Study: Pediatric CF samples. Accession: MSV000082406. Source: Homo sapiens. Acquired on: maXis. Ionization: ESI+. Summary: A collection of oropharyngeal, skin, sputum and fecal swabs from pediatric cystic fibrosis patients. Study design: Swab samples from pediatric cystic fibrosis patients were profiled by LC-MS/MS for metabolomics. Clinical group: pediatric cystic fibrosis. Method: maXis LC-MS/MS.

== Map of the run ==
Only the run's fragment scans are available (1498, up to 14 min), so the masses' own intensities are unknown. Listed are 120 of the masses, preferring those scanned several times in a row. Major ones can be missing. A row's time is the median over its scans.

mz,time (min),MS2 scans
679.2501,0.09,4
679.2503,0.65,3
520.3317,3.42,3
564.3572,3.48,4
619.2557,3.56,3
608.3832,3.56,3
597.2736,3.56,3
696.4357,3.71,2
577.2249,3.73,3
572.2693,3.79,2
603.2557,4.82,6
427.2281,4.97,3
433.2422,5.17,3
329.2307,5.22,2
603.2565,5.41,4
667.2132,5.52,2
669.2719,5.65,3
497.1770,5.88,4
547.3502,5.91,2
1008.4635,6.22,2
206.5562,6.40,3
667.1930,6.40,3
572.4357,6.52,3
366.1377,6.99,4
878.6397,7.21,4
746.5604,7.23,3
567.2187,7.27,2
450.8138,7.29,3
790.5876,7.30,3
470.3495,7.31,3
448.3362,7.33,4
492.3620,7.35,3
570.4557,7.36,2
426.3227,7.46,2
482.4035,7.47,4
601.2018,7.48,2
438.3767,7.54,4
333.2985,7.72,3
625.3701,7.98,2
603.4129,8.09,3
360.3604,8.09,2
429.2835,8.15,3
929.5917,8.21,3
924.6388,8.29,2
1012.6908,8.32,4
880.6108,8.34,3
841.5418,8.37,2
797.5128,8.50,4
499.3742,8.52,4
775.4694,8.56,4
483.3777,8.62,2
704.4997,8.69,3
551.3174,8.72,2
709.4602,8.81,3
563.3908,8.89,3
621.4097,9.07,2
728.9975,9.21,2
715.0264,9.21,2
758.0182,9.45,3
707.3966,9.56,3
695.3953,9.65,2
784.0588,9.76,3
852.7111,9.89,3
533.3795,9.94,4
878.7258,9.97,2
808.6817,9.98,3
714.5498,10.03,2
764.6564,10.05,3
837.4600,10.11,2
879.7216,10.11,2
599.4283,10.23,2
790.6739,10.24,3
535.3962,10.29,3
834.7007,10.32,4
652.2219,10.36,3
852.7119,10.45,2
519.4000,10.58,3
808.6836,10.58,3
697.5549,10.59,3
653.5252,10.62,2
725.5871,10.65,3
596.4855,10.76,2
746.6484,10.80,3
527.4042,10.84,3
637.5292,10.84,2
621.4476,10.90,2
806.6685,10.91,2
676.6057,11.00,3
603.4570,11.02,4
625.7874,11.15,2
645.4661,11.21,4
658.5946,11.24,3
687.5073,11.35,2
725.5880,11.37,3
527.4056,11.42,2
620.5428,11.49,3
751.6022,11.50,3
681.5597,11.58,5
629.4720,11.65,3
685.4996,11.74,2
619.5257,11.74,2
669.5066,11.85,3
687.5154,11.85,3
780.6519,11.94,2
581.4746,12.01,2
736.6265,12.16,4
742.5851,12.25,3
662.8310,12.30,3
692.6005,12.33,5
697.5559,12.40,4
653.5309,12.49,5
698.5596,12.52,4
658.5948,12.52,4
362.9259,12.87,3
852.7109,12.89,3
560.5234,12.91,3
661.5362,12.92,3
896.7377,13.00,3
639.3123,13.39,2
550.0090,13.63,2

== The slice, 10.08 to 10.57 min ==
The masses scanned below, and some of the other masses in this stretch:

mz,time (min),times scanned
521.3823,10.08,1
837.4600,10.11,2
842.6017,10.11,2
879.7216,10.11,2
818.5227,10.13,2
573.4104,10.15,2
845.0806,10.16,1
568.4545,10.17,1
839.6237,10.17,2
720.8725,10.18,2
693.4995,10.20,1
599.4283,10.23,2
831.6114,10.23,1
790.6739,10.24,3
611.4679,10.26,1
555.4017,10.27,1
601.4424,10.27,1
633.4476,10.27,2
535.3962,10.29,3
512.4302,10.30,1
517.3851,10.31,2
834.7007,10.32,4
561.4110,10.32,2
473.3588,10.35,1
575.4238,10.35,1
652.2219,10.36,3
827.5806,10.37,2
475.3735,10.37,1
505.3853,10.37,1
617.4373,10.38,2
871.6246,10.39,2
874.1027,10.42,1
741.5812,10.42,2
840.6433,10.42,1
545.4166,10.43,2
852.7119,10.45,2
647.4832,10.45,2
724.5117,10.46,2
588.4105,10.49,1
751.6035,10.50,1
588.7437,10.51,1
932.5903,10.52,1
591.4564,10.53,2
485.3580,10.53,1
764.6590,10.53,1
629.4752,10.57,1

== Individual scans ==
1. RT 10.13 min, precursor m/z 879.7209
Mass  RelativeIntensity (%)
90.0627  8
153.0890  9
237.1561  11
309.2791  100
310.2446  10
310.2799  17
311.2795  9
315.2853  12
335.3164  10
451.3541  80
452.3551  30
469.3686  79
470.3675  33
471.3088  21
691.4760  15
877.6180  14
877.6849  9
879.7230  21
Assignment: Ion formula probably C58H96NaO4+. A better scan would help confirm this. Estimated probability 0.87.

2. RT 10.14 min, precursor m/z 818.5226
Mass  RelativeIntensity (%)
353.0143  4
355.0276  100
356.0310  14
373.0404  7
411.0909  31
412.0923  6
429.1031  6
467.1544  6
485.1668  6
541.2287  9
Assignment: Ion formula probably C42H76NO14+. This ion alone may not settle the call. Estimated probability 0.82.

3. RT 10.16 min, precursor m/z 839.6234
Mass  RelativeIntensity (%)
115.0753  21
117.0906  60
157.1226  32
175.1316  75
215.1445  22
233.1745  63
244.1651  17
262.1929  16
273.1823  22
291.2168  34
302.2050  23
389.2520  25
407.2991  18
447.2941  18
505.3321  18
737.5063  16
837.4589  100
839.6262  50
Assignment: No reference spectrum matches. Formula: undetermined. Low-mass fragments fit 157.1226 C9H17O2+, 115.0753 C6H11O2+.

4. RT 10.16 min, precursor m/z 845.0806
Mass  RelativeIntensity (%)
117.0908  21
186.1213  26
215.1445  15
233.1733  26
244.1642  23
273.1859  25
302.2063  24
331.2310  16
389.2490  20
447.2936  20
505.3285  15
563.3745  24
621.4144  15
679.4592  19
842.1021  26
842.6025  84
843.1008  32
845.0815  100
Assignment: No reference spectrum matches. Formula: undetermined. Low-mass fragments fit 117.0908 C6H13O2+.

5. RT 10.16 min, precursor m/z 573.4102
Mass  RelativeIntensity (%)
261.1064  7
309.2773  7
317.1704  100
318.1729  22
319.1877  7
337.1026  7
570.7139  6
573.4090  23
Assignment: Fragments: 319.1877 C17H28NaO4+, 317.1704 C17H26NaO4+, 309.2773 C20H37O2+. C33H58NaO6+; most likely C33H58O6 as [M+Na]+. No structure assigned. Estimated probability 0.75.

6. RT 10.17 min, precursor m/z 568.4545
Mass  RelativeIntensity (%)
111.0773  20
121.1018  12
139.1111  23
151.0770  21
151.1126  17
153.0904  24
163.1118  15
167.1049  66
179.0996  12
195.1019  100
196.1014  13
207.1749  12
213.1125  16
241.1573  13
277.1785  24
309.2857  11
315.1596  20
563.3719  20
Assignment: Comes out with scan 5, and together they fit one molecule, C33H58O6, as [M+Na]+ there and [M+NH4]+ here. The ion is then C33H62NO6+.

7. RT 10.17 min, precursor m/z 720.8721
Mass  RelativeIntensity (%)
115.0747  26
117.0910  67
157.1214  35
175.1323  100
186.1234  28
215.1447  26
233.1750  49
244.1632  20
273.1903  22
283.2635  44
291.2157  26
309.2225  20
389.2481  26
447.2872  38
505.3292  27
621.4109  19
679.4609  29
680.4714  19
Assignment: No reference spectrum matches. Formula: undetermined. Low-mass fragments fit 117.0910 C6H13O2+.

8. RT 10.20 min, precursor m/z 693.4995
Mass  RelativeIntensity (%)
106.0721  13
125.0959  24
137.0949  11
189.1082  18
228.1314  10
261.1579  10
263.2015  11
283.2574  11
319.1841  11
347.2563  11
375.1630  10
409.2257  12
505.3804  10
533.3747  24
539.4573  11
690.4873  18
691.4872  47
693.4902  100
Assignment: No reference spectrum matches. Formula: undetermined. Low-mass fragments fit 125.0959 C8H13O+.

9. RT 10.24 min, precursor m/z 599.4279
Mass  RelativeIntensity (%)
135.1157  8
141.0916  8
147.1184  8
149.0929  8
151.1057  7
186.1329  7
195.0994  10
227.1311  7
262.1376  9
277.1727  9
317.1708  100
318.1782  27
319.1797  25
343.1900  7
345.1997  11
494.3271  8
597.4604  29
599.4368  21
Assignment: Assigned ions: 317.1708 C17H26NaO4+, 195.0994 C9H16NaO3+. Ion formula probably C35H60NaO6+. Estimated probability 0.56.

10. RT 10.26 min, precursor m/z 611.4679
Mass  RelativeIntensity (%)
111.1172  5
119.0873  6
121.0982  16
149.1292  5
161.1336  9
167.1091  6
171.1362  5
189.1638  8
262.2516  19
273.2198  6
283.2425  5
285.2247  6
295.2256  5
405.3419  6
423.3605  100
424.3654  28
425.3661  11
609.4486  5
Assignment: Ion formula probably C39H63O5+. A better scan would help confirm this. Estimated probability 0.81.

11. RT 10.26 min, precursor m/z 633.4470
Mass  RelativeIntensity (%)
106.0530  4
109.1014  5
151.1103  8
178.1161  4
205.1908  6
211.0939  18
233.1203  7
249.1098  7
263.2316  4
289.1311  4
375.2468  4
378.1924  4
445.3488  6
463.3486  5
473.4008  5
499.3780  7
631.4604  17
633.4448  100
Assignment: Ion formula probably C39H62NaO5+. This ion alone may not settle the call.

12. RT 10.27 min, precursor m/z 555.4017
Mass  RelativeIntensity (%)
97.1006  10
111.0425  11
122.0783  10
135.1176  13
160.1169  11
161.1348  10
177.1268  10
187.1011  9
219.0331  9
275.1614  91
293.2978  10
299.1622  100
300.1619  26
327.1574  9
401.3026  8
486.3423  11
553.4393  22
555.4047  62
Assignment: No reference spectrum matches. Formula: undetermined. Low-mass fragments fit 97.1006 C7H13+.

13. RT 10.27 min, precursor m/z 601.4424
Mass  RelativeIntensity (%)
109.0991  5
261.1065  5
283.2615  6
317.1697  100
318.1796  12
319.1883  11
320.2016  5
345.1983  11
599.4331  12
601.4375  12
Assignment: Ion formula probably C37H61O6+. A better scan would help confirm this. Some main peaks are unassigned, so the spectrum may be mixed.

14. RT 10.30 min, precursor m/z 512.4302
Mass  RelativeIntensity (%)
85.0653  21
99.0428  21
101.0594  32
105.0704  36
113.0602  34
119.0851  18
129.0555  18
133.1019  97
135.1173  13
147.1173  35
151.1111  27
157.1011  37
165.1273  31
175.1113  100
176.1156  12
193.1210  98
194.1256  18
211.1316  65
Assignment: Peaks explained: 211.1316 C12H19O3+, 193.1210 C12H17O2+, 175.1113 C12H15O+, 157.1011 C12H13+. C30H58NO5+; most likely C30H54O5 as [M+NH4]+. No structure assigned. Estimated probability 0.75.

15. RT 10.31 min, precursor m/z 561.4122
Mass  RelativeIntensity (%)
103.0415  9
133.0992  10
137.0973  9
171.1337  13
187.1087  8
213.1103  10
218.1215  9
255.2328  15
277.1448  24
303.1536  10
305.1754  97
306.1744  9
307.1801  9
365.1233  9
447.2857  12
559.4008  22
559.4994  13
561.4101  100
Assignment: Ion formula probably C32H58NaO6+. A better scan would help confirm this.

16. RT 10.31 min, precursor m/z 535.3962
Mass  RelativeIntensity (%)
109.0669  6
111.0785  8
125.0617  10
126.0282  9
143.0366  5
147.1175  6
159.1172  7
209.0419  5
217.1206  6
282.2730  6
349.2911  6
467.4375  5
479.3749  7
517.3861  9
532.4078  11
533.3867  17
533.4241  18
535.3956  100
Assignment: Ion formula probably C30H56NaO6+. This ion alone may not settle the call.

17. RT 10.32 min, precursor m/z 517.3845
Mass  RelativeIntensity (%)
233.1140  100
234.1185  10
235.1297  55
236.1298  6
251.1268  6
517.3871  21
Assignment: Elutes with scan 14, and the two masses fit one molecule, C30H54O5, as [M+NH4]+ there and [M+Na]+ here. That would make the ion C30H54NaO5+.

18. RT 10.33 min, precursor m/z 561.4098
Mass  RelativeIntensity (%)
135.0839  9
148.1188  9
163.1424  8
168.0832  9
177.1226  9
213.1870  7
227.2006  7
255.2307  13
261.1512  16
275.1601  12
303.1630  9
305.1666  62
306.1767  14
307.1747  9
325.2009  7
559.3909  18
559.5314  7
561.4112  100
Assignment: Ion formula probably C32H58NaO6+. A better scan would help confirm this.

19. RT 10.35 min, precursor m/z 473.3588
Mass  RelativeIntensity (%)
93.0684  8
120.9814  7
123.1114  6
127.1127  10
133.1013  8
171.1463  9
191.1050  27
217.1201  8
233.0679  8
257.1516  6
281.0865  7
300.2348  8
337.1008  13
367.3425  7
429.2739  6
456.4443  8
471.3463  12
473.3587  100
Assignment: Ion formula probably C28H50NaO4+. This ion alone may not settle the call.

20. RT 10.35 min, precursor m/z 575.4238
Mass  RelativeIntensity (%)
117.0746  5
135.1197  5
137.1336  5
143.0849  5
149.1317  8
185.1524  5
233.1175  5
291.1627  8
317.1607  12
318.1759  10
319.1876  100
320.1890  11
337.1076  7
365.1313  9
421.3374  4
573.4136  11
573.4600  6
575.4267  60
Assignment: Ion formula probably C33H60NaO6+. A better scan would help confirm this. Estimated probability 0.74.

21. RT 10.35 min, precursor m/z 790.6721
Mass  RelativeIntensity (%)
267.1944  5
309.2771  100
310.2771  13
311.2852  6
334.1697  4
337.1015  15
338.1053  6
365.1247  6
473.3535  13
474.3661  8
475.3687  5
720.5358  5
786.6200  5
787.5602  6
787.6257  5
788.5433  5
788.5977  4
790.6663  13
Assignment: C45H92NO9+; most likely C45H88O9 as [M+NH4]+. No structure assigned. A better scan would help confirm this. Estimated probability 0.74.
Chance of each structure for C45H88O9 [M+NH4]+:
CCCCCCCCC=CCCCCCCCC(=O)OCCOCCOCCOCCOCCOCCOCCOCCCCCCCCCCCCC (in silico) 0.15
something else 0.85

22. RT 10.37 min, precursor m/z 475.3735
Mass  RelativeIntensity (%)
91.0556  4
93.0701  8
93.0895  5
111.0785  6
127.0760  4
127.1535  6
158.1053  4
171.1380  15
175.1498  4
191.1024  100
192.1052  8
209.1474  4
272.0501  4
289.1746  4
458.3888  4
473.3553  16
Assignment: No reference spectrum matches. Tentative formulas, best first: C25H51N2O6+ 0.11. Low-mass fragments fit 171.1380 C10H19O2+, 93.0701 C7H9+.

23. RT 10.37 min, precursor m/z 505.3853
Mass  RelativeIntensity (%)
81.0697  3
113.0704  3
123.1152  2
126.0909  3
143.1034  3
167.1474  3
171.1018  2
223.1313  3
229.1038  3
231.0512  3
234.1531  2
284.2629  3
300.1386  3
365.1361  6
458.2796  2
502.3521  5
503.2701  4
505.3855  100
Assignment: Ion formula probably C31H53O5+. A better scan would help confirm this.

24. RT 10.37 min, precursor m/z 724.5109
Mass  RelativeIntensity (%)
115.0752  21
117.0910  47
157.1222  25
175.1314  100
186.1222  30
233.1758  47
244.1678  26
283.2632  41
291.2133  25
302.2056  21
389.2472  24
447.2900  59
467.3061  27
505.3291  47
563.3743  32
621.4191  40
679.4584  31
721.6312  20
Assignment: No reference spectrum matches. Formula: undetermined. Low-mass fragments fit 157.1222 C9H17O2+, 117.0910 C6H13O2+, 115.0752 C6H11O2+.

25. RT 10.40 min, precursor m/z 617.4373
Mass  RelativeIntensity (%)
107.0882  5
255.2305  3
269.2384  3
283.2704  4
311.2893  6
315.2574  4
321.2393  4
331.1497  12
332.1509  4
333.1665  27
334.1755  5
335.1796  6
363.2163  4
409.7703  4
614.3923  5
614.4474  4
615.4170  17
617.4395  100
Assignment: Fragments: 333.1665 C17H26NaO5+, 331.1497 C17H24NaO5+, 321.2393 C18H34NaO3+. Ion formula probably C35H62NaO7+.

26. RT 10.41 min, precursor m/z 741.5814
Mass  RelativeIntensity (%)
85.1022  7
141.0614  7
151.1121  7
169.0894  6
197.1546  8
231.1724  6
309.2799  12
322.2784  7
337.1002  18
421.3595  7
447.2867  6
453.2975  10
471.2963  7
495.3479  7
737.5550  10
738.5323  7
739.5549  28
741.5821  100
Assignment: Ion formula probably C40H83N2NaO6P+. This ion alone may not settle the call.

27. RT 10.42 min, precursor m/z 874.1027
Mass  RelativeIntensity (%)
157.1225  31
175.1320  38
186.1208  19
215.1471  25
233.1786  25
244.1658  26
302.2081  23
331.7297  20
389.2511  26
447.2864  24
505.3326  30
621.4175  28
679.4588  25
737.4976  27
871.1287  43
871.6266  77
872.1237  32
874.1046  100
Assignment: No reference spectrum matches. Formula: undetermined. Low-mass fragments fit 157.1225 C9H17O2+.

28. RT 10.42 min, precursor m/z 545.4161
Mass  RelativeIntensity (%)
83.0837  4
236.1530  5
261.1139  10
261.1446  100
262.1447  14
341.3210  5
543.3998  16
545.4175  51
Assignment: Fragments: 341.3210 C25H41+, 261.1446 C14H22NaO3+. C32H58NaO5+; most likely C32H58O5 as [M+Na]+. No structure assigned. Estimated probability 0.82.
Chance of each structure for C32H58O5 [M+Na]+:
CCCCCCCCCCCCCCCCCC(=O)OC1CCC(C)C23OC(C)C(CC(O)C12C)C3O (in silico) 0.04
CCCCCCCCCCCCCCCCCC(=O)OC1CCC(O)C2CC(=O)OC(C)CCCCC12 (in silico) 0.03
CCCCCCCCCCCCCCCCCOC1OC2OC3(C)CCC4C(C)CCC(C1C)C24OO3 (in silico) 0.03
something else 0.90

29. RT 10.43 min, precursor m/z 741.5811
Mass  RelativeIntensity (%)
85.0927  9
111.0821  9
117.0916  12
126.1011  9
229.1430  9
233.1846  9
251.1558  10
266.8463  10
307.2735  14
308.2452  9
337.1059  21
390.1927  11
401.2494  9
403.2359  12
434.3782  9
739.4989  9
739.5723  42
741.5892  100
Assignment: Ion formula probably C40H83N2NaO6P+. This ion alone may not settle the call.

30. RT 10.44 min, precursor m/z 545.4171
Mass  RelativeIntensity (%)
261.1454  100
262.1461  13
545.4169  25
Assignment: Ion formula probably C32H58NaO5+. Estimated probability 0.73.

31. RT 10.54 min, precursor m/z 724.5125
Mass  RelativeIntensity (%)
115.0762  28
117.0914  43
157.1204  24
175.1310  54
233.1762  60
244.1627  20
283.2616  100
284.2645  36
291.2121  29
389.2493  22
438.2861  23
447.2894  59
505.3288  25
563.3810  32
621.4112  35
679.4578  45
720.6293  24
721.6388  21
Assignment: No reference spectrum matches. Formula: undetermined. Low-mass fragments fit 117.0914 C6H13O2+.

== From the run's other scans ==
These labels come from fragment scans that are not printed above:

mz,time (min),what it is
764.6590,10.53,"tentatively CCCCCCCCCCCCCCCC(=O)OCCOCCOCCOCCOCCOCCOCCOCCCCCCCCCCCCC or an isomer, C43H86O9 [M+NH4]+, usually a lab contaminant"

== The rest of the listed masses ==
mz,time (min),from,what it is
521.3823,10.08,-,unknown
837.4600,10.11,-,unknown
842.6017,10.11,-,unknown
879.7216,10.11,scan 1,tentatively C58H96NaO4+
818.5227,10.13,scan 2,tentatively C42H76NO14+
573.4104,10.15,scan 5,probably C33H58O6 [M+Na]+
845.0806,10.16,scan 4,unknown
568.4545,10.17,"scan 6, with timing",probably [M+NH4]+ of the molecule that gives 573.4104 (C33H58O6)
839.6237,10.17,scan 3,unknown
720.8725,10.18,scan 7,unknown
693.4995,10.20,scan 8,unknown
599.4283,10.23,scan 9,tentatively C35H60NaO6+
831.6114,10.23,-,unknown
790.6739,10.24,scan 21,probably C45H88O9 [M+NH4]+
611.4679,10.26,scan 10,tentatively C39H63O5+
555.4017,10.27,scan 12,unknown
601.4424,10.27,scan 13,tentatively C37H61O6+ (the spectrum may be mixed)
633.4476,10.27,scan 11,tentatively C39H62NaO5+
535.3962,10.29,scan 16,tentatively C30H56NaO6+
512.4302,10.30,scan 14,probably C30H54O5 [M+NH4]+
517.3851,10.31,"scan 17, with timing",probably [M+Na]+ of the molecule that gives 512.4302 (C30H54O5)
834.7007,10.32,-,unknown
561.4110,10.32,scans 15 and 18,tentatively C32H58NaO6+
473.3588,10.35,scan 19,tentatively C28H50NaO4+
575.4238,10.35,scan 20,tentatively C33H60NaO6+
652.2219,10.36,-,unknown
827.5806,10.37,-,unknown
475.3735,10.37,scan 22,unknown
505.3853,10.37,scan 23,tentatively C31H53O5+
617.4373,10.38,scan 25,tentatively C35H62NaO7+
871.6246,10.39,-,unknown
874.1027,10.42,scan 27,unknown
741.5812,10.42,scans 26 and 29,tentatively C40H83N2NaO6P+
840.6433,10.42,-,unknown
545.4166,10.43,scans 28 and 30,probably C32H58O5 [M+Na]+
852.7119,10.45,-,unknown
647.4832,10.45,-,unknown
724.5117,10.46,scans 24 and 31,unknown
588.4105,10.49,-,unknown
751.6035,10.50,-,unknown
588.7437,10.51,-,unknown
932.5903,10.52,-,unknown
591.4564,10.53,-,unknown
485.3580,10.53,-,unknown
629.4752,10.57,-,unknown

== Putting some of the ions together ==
- At 10.15 min, 2 masses probably come from one molecule, C33H58O6: 573.4104 [M+Na]+ and 568.4545 [M+NH4]+.
- At 10.30 min, 2 masses probably come from one molecule, C30H54O5: 512.4302 [M+NH4]+ and 517.3851 [M+Na]+.